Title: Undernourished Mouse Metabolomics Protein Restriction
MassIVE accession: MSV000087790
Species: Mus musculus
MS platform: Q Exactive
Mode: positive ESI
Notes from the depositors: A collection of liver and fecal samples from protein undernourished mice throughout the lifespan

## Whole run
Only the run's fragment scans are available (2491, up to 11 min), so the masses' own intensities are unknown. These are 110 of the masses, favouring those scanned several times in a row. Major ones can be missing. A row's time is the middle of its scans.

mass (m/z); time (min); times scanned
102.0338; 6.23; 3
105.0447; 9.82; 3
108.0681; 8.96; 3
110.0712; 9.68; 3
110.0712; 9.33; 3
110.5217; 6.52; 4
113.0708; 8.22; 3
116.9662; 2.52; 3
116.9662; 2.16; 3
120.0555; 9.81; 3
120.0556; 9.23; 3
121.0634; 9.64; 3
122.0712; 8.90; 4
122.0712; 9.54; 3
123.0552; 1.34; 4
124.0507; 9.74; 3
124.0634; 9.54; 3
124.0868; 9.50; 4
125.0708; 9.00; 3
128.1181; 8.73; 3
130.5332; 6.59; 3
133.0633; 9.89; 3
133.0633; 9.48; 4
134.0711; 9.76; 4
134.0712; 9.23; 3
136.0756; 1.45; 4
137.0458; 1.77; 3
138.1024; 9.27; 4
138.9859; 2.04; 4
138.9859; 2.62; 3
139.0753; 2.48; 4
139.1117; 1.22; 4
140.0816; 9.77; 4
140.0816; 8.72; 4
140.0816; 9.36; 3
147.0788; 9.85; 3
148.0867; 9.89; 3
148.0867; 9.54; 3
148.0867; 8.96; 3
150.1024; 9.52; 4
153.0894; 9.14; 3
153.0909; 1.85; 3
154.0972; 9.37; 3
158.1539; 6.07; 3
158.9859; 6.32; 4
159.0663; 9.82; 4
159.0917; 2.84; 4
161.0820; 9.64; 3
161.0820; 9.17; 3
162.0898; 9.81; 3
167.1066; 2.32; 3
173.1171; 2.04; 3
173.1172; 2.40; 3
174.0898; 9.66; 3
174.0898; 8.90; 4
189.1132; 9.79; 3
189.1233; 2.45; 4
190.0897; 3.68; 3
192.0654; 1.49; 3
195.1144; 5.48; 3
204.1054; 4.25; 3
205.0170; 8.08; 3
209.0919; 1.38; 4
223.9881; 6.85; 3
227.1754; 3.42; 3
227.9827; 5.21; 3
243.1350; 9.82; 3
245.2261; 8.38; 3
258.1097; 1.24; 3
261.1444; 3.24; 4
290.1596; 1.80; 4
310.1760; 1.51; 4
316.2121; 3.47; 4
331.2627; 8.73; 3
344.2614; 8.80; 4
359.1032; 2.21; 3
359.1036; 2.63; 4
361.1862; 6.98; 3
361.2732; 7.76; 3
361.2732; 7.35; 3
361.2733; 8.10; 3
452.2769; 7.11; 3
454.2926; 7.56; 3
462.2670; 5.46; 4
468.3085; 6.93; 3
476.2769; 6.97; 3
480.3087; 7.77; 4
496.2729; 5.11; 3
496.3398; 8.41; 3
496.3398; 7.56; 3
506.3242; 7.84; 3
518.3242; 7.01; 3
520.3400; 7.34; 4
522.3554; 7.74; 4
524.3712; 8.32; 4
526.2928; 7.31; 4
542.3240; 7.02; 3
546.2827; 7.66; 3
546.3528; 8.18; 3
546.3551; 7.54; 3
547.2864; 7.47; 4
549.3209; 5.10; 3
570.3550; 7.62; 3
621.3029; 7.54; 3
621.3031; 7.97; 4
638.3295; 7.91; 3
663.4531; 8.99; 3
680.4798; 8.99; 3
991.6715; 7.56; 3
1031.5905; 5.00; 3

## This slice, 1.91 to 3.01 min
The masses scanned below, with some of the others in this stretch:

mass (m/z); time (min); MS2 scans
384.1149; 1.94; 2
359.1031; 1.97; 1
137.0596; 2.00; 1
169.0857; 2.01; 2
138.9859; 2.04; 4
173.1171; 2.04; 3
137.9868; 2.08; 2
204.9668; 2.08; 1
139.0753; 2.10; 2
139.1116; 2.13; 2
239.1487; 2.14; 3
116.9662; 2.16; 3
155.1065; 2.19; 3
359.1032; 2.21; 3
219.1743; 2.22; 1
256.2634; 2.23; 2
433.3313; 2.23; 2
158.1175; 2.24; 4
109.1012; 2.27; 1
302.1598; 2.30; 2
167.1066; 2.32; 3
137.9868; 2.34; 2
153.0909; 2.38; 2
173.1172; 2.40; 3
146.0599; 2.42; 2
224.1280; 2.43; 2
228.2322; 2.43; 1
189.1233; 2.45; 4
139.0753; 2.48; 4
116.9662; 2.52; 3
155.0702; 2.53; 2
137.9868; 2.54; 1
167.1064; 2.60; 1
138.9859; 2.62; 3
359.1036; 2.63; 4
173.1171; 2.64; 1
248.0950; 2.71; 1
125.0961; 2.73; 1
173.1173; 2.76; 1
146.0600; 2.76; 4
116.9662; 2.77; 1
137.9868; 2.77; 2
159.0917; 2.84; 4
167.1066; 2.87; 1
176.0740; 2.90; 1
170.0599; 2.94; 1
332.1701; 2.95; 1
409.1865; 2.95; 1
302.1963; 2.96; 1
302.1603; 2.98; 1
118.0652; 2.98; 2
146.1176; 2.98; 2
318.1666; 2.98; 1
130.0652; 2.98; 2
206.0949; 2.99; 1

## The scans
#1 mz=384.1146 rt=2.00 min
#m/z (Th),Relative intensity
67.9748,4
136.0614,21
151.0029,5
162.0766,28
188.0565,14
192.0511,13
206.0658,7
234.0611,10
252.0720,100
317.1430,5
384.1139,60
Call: [M+H]+ of S-N6-succinyladenosine (C14H17N5O8); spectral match. O=C(O)C(CC(=O)O)Nc1ncnc2c1ncn2C1OC(CO)C(O)C1O. Belongs to Purine nucleosides.
Peak formulas, by exact mass:
136.0614 C5H6N5+ protonated adenine
188.0565 C8H6N5O+
192.0511 C7H6N5O2+
206.0658 C7H12NO6+
252.0720 C9H10N5O4+
384.1139 precursor

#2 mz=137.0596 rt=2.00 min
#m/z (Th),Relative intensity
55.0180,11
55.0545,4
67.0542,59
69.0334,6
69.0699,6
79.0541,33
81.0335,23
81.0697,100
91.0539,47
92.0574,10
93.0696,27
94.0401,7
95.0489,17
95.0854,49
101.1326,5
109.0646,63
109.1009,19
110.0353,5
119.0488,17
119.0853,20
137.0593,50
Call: The ion is C8H9O2+. Estimated probability 1.00.
Peak formulas, by exact mass:
55.0180 C3H3O+ loss of C5H6O
55.0545 C4H7+ loss of C4H2O2
67.0542 C5H7+ loss of C3H2O2
69.0334 C4H5O+ loss of C4H4O
79.0541 C6H7+ loss of C2H2O2
81.0335 C5H5O+ loss of C3H4O
81.0697 C6H9+ loss of C2O2
91.0539 C7H7+ loss of CH2O2
93.0696 C7H9+ loss of CO2
95.0489 C6H7O+ loss of C2H2O
109.0646 C7H9O+ loss of CO
119.0488 C8H7O+ loss of H2O
137.0593 precursor

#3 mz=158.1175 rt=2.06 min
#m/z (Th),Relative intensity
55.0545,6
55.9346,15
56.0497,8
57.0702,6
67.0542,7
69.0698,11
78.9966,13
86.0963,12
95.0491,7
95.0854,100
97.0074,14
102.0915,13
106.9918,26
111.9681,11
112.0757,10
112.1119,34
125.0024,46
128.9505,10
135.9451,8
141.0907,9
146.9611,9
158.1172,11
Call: The ion is C8H16NO2+. Estimated probability 1.00.
Peak formulas, by exact mass:
55.0545 C4H7+
56.0497 C3H6N+
57.0702 C4H9+
67.0542 C5H7+ loss of C3H9NO2
69.0698 C5H9+ loss of C3H7NO2
86.0963 C5H12N+ loss of C3H4O2
95.0491 C6H7O+
95.0854 C7H11+ loss of CH5NO2
102.0915 C5H12NO+ loss of C3H4O
112.0757 C6H10NO+ loss of C2H6O
112.1119 C7H14N+ loss of CH2O2
141.0907 C8H13O2+ loss of NH3
158.1172 precursor
Ranked candidates for C8H15NO2 [M+H]+:
12% 2-aminooct-4-enoic acid, CCCC=CCC(N)C(=O)O
3% 2-amino-6-methylhept-5-enoic acid, CC(C)=CCCC(N)C(=O)O
85% none of these

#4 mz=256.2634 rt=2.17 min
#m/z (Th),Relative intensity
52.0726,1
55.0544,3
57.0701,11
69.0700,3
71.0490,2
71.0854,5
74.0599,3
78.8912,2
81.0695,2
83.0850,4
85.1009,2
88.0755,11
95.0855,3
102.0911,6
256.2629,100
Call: [M+H]+ of Palmitamide (C16H33NO); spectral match. CCCCCCCCCCCCCCCC(N)=O Chain isomers are possible. Compound class: Lipids and lipid-like molecules > Fatty Acyls.
Peak formulas, by exact mass:
55.0544 C4H7+
57.0701 C4H9+
69.0700 C5H9+
71.0490 C4H7O+
71.0854 C5H11+
74.0599 C3H8NO+
81.0695 C6H9+
83.0850 C6H11+
85.1009 C6H13+
88.0755 C4H10NO+
95.0855 C7H11+
102.0911 C5H12NO+
256.2629 precursor

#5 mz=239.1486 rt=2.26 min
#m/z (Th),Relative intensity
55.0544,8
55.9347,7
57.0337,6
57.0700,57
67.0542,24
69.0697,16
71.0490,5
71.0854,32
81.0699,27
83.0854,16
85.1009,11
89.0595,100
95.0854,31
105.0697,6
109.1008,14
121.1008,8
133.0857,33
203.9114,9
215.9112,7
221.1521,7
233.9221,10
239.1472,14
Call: The ion is C10H23O6+. Estimated probability 0.98.
Peak formulas, by exact mass:
55.0544 C4H7+
57.0337 C3H5O+
57.0700 C4H9+
67.0542 C5H7+
69.0697 C5H9+
71.0490 C4H7O+
71.0854 C5H11+
81.0699 C6H9+
83.0854 C6H11+
85.1009 C6H13+
89.0595 C4H9O2+
95.0854 C7H11+
105.0697 C8H9+
109.1008 C8H13+
121.1008 C9H13+
133.0857 C6H13O3+
239.1472 precursor

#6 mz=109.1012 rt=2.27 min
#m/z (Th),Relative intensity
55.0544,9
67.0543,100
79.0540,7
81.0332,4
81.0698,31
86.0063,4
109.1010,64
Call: The ion is C8H13+. Estimated probability 1.00.
Peak formulas, by exact mass:
55.0544 C4H7+ loss of C4H6
67.0543 C5H7+ loss of C3H6
79.0540 C6H7+ loss of C2H6
81.0698 C6H9+ loss of C2H4
109.1010 precursor

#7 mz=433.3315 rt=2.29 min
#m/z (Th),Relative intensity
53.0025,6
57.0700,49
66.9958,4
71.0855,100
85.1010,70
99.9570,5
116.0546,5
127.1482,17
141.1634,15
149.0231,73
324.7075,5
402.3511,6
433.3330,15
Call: The ion is C27H45O4+. Estimated probability 1.00. Class: Benzene and substituted derivatives.
Peak formulas, by exact mass:
53.0025 C3HO+
57.0700 C4H9+
71.0855 C5H11+
85.1010 C6H13+
127.1482 C9H19+
141.1634 C10H21+
149.0231 C8H5O3+
433.3330 precursor

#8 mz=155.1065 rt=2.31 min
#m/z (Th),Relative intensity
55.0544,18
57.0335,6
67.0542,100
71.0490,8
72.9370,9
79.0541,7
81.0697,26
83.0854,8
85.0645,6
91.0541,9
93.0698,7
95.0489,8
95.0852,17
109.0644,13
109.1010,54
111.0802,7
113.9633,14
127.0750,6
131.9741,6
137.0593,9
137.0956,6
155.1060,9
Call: Likely formula C9H14O2 ([M+H]+, ion C9H15O2+). Estimated probability 0.84.
Peak formulas, by exact mass:
55.0544 C4H7+
57.0335 C3H5O+ loss of C6H10O
67.0542 C5H7+ loss of C4H8O2
71.0490 C4H7O+ loss of C5H8O
79.0541 C6H7+ loss of C3H8O2
81.0697 C6H9+ loss of C3H6O2
83.0854 C6H11+ loss of C3H4O2
85.0645 C5H9O+ loss of C4H6O
91.0541 C7H7+
93.0698 C7H9+ loss of C2H6O2
95.0489 C6H7O+ loss of C3H8O
95.0852 C7H11+ loss of C2H4O2
109.0644 C7H9O+ loss of C2H6O
109.1010 C8H13+ loss of CH2O2
111.0802 C7H11O+ loss of C2H4O
127.0750 C7H11O2+ loss of C2H4
137.0956 C9H13O+ loss of H2O
155.1060 precursor

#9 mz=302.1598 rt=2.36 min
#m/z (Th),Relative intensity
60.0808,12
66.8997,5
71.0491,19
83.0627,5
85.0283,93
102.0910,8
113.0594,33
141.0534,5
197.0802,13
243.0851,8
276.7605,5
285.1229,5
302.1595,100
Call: Level 3: CAR 7:2;O2 | C14H23NO6 | [M+H]+.
Peak formulas, by exact mass:
60.0808 C3H10N+
71.0491 C4H7O+
85.0283 C4H5O2+
102.0910 C5H12NO+
113.0594 C6H9O2+
141.0534 C7H9O3+
197.0802 C10H13O4+
243.0851 C11H15O6+ loss of C3H9N
302.1595 precursor

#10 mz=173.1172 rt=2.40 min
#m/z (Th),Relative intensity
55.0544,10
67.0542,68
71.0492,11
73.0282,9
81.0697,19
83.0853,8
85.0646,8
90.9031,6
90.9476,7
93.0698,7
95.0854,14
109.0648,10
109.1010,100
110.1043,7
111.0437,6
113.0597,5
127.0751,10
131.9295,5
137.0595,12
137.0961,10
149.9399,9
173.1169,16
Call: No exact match. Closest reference: FA 9:2 ([M+H]+ 155.1067), shifted by +18.0106 (+H2O). 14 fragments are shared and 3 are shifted. Ion formula C9H17O3+. The scaffold is a hypothesis.
Peak formulas, by exact mass:
55.0544 C4H7+
67.0542 C5H7+
71.0492 C4H7O+
81.0697 C6H9+ loss of C3H8O3
83.0853 C6H11+ loss of C3H6O3
85.0646 C5H9O+ loss of C4H8O2
93.0698 C7H9+
95.0854 C7H11+ loss of C2H6O3
109.0648 C7H9O+
109.1010 C8H13+ loss of CH2O2 + H2O
113.0597 C6H9O2+ loss of C3H8O
127.0751 C7H11O2+ loss of C2H6O
137.0961 C9H13O+ loss of 2 H2O
173.1169 precursor

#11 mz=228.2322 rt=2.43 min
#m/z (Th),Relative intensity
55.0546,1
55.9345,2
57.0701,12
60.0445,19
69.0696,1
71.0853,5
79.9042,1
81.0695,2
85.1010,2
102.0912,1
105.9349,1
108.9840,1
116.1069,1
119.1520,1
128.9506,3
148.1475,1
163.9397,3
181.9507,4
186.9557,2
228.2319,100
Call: Likely formula C14H29NO ([M+H]+, ion C14H30NO+). Estimated probability 0.91.
Peak formulas, by exact mass:
55.0546 C4H7+
57.0701 C4H9+
60.0445 C2H6NO+
69.0696 C5H9+
71.0853 C5H11+
81.0695 C6H9+
85.1010 C6H13+
102.0912 C5H12NO+
116.1069 C6H14NO+
228.2319 precursor
Ranked candidates for C14H29NO [M+H]+:
48% N-dodecylacetamide, CCCCCCCCCCCCNC(C)=O
52% none of these

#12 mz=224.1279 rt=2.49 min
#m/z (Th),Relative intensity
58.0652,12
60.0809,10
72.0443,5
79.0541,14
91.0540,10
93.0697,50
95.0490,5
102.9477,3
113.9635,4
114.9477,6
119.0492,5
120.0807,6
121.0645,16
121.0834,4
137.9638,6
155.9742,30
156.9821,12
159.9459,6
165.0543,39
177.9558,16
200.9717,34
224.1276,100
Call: The ion is C12H18NO3+. Estimated probability 1.00.
Peak formulas, by exact mass:
58.0652 C3H8N+
60.0809 C3H10N+
72.0443 C3H6NO+
79.0541 C6H7+
91.0540 C7H7+
93.0697 C7H9+
95.0490 C6H7O+
119.0492 C8H7O+
120.0807 C8H10N+
121.0645 C8H9O+
165.0543 C9H9O3+ loss of C3H9N
224.1276 precursor

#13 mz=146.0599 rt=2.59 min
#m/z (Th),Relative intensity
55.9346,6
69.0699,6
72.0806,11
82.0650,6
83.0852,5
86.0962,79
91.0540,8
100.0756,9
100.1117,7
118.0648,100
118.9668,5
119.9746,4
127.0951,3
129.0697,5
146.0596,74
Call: The ion is C9H8NO+. Estimated probability 0.92.
Peak formulas, by exact mass:
91.0540 C7H7+ loss of C2HNO
118.0648 C8H8N+ loss of CO
146.0596 precursor

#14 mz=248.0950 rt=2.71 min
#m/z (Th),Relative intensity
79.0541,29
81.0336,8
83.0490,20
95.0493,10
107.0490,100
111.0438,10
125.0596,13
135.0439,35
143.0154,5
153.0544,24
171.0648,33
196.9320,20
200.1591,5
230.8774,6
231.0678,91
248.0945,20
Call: The ion is C10H18NO4S+. Estimated probability 0.99.
Peak formulas, by exact mass:
79.0541 C6H7+
81.0336 C5H5O+
83.0490 C5H7O+
95.0493 C6H7O+
107.0490 C7H7O+
111.0438 C6H7O2+
125.0596 C7H9O2+
135.0439 C8H7O2+
143.0154 C6H7O2S+
153.0544 C8H9O3+
171.0648 C8H11O4+ loss of C2H7NS
231.0678 C10H15O4S+ loss of NH3
248.0945 precursor

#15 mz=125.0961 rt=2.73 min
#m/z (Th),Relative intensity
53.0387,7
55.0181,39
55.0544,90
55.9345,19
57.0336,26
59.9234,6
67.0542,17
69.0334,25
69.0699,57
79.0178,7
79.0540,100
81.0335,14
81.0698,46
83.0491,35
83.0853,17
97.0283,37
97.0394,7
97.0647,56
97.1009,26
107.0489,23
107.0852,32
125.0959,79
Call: The ion is C8H13O+. Estimated probability 1.00.
Peak formulas, by exact mass:
53.0387 C4H5+ loss of C4H8O
55.0181 C3H3O+ loss of C5H10
55.0544 C4H7+ loss of C4H6O
57.0336 C3H5O+ loss of C5H8
67.0542 C5H7+ loss of C3H6O
69.0334 C4H5O+ loss of C4H8
69.0699 C5H9+ loss of C3H4O
79.0540 C6H7+ loss of C2H6O
81.0335 C5H5O+ loss of C3H8
81.0698 C6H9+ loss of C2H4O
83.0491 C5H7O+ loss of C3H6
83.0853 C6H11+ loss of C2H2O
97.0647 C6H9O+ loss of C2H4
97.1009 C7H13+ loss of CO
107.0852 C8H11+ loss of H2O
125.0959 precursor

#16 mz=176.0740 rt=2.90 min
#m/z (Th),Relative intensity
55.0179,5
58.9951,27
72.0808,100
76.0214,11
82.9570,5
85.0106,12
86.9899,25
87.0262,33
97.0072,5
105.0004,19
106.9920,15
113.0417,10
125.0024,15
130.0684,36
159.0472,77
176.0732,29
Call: Likely formula C7H13NO2S ([M+H]+, ion C7H14NO2S+). Estimated probability 1.00. Class: Carboxylic acids and derivatives.
Peak formulas, by exact mass:
55.0179 C3H3O+
58.9951 C2H3S+
72.0808 C4H10N+
76.0214 C2H6NS+
85.0106 C4H5S+ loss of C3H9NO2
86.9899 C3H3OS+ loss of C4H11NO
87.0262 C4H7S+ loss of C3H7NO2
105.0004 C3H5O2S+ loss of C4H9N
113.0417 C6H9S+ loss of CH5NO2
130.0684 C6H12NS+ loss of CH2O2
159.0472 C7H11O2S+ loss of NH3
176.0732 precursor
Ranked candidates for C7H13NO2S [M+H]+:
42% 2-propyl-1,3-thiazolidine-4-carboxylic acid, CCCC1NC(C(=O)O)CS1
15% 2-propan-2-yl-1,3-thiazolidine-4-carboxylic acid, CC(C)C1NC(C(=O)O)CS1
43% none of these

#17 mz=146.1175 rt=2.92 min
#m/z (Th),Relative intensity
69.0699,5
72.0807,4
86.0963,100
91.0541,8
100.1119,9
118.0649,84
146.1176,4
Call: The ion is C7H16NO2+. Estimated probability 1.00. Class: Carboxylic acids and derivatives.
Peak formulas, by exact mass:
69.0699 C5H9+ loss of C2H7NO2
86.0963 C5H12N+ loss of C2H4O2
100.1119 C6H14N+ loss of CH2O2
146.1176 precursor

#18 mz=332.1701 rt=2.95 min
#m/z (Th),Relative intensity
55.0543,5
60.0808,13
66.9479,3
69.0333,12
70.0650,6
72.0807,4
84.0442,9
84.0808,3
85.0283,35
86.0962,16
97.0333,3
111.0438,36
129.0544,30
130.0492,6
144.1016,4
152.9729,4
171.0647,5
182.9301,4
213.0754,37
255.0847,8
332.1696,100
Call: The ion is C15H26NO7+. Another ion of the same compound would help confirm this. Estimated probability 0.93.
Peak formulas, by exact mass:
55.0543 C4H7+
60.0808 C3H10N+
69.0333 C4H5O+
70.0650 C4H8N+
72.0807 C4H10N+
84.0442 C4H6NO+
84.0808 C5H10N+
85.0283 C4H5O2+
86.0962 C5H12N+
111.0438 C6H7O2+
129.0544 C6H9O3+
130.0492 C5H8NO3+
144.1016 C7H14NO2+
171.0647 C8H11O4+
213.0754 C10H13O5+
332.1696 precursor

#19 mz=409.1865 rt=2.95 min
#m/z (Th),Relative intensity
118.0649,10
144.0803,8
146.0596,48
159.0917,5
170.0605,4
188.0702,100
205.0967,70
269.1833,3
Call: The ion is C22H25N4O4+. Estimated probability 0.99. Class: Indoles and derivatives.
Peak formulas, by exact mass:
118.0649 C8H8N+
144.0803 C10H10N+
146.0596 C9H8NO+
159.0917 C10H11N2+
170.0605 C11H8NO+
188.0702 C11H10NO2+
205.0967 C11H13N2O2+

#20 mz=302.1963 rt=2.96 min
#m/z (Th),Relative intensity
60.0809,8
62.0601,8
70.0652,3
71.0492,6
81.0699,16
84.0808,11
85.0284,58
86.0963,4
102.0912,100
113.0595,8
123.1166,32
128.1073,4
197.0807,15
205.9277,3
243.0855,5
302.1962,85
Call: [M+H]+ of CAR 8:1;O, C15H27NO5 (rule-based lipid annotation).
Peak formulas, by exact mass:
60.0809 C3H10N+
62.0601 C2H8NO+
71.0492 C4H7O+
81.0699 C6H9+
84.0808 C5H10N+
85.0284 C4H5O2+
86.0963 C5H12N+
102.0912 C5H12NO+
113.0595 C6H9O2+
123.1166 C9H15+
302.1962 precursor

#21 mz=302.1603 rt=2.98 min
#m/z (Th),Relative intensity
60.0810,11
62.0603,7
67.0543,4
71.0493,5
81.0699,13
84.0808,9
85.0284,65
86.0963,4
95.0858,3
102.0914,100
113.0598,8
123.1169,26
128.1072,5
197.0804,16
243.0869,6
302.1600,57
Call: CAR 7:2;O2, C14H23NO6, [M+H]+; acylcarnitine by its class-specific fragments.
Peak formulas, by exact mass:
60.0810 C3H10N+
62.0603 C2H8NO+
67.0543 C5H7+
71.0493 C4H7O+
81.0699 C6H9+
84.0808 C5H10N+
85.0284 C4H5O2+
86.0963 C5H12N+
102.0914 C5H12NO+
113.0598 C6H9O2+
123.1169 C9H15+
128.1072 C7H14NO+
197.0804 C10H13O4+
302.1600 precursor

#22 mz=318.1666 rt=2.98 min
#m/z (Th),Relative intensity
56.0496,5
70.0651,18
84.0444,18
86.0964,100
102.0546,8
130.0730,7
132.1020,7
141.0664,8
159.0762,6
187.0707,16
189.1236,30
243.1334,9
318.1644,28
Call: Likely formula C13H23N3O6 ([M+H]+, ion C13H24N3O6+). Estimated probability 0.95.
Peak formulas, by exact mass:
56.0496 C3H6N+
70.0651 C4H8N+
84.0444 C4H6NO+
86.0964 C5H12N+
102.0546 C4H8NO2+
132.1020 C6H14NO2+
141.0664 C6H9N2O2+
159.0762 C6H11N2O3+
187.0707 C7H11N2O4+
189.1236 C8H17N2O3+
243.1334 C11H19N2O4+ loss of C2H5NO2
318.1644 precursor
Ranked candidates for C13H23N3O6 [M+H]+:
9% Glu-Gly-Ile, CCC(C)C(NC(=O)CNC(=O)C(N)CCC(=O)O)C(=O)O
4% Glu-Gly-Leu, CC(C)CC(NC(=O)CNC(=O)C(N)CCC(=O)O)C(=O)O
4% Gly-Glu-Ile, CCC(C)C(NC(=O)C(CCC(=O)O)NC(=O)CN)C(=O)O
3% Gly-Glu-Leu, CC(C)CC(NC(=O)C(CCC(=O)O)NC(=O)CN)C(=O)O
80% none of these

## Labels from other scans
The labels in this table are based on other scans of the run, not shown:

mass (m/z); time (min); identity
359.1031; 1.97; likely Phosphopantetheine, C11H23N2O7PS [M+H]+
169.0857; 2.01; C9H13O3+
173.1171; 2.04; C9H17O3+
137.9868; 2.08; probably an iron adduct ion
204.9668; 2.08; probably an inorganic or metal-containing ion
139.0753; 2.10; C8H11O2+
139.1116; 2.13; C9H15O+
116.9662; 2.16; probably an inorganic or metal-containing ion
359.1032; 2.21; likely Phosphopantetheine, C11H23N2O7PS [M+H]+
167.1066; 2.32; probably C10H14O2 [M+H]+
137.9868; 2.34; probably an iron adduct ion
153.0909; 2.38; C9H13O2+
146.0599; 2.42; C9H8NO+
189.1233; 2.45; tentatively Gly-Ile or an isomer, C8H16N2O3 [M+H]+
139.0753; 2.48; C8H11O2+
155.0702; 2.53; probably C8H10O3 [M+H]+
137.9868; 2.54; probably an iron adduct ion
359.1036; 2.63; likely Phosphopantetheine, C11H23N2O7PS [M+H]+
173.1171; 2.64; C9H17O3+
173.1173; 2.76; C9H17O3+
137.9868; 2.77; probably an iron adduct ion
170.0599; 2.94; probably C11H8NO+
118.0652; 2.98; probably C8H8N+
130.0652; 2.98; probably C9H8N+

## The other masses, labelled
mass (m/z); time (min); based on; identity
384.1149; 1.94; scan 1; putatively S-N6-succinyladenosine, C14H17N5O8 [M+H]+
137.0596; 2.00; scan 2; C8H9O2+
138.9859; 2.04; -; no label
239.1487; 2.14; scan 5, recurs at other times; C10H23O6+ (perhaps background, or a peak's tail)
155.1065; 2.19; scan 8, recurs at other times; probably C9H14O2 [M+H]+ (perhaps background, or a peak's tail)
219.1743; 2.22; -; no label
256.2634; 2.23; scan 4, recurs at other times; putatively Palmitamide or an isomer, C16H33NO [M+H]+, usually a lab contaminant (perhaps background, or a peak's tail)
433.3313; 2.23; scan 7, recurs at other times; C27H45O4+ (perhaps background, or a peak's tail)
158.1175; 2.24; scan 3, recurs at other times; C8H16NO2+ (perhaps background, or a peak's tail)
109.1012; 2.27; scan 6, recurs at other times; C8H13+ (perhaps background, or a peak's tail)
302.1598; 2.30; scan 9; CAR 7:2;O2, C14H23NO6 [M+H]+
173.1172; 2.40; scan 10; C9H17O3+
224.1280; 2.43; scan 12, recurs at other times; C12H18NO3+ (perhaps background, or a peak's tail)
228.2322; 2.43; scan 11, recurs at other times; probably C14H29NO [M+H]+ (perhaps background, or a peak's tail)
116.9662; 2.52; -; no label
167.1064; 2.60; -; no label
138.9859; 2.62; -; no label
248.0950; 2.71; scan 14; C10H18NO4S+
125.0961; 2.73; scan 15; C8H13O+
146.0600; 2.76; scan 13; C9H8NO+
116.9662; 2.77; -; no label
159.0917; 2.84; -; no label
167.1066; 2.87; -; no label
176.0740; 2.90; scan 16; probably C7H13NO2S [M+H]+
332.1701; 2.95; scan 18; probably C15H26NO7+
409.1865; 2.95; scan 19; C22H25N4O4+
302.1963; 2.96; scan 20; CAR 8:1;O, C15H27NO5 [M+H]+
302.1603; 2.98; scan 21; CAR 7:2;O2, C14H23NO6 [M+H]+
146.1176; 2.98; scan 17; C7H16NO2+
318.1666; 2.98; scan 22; probably C13H23N3O6 [M+H]+
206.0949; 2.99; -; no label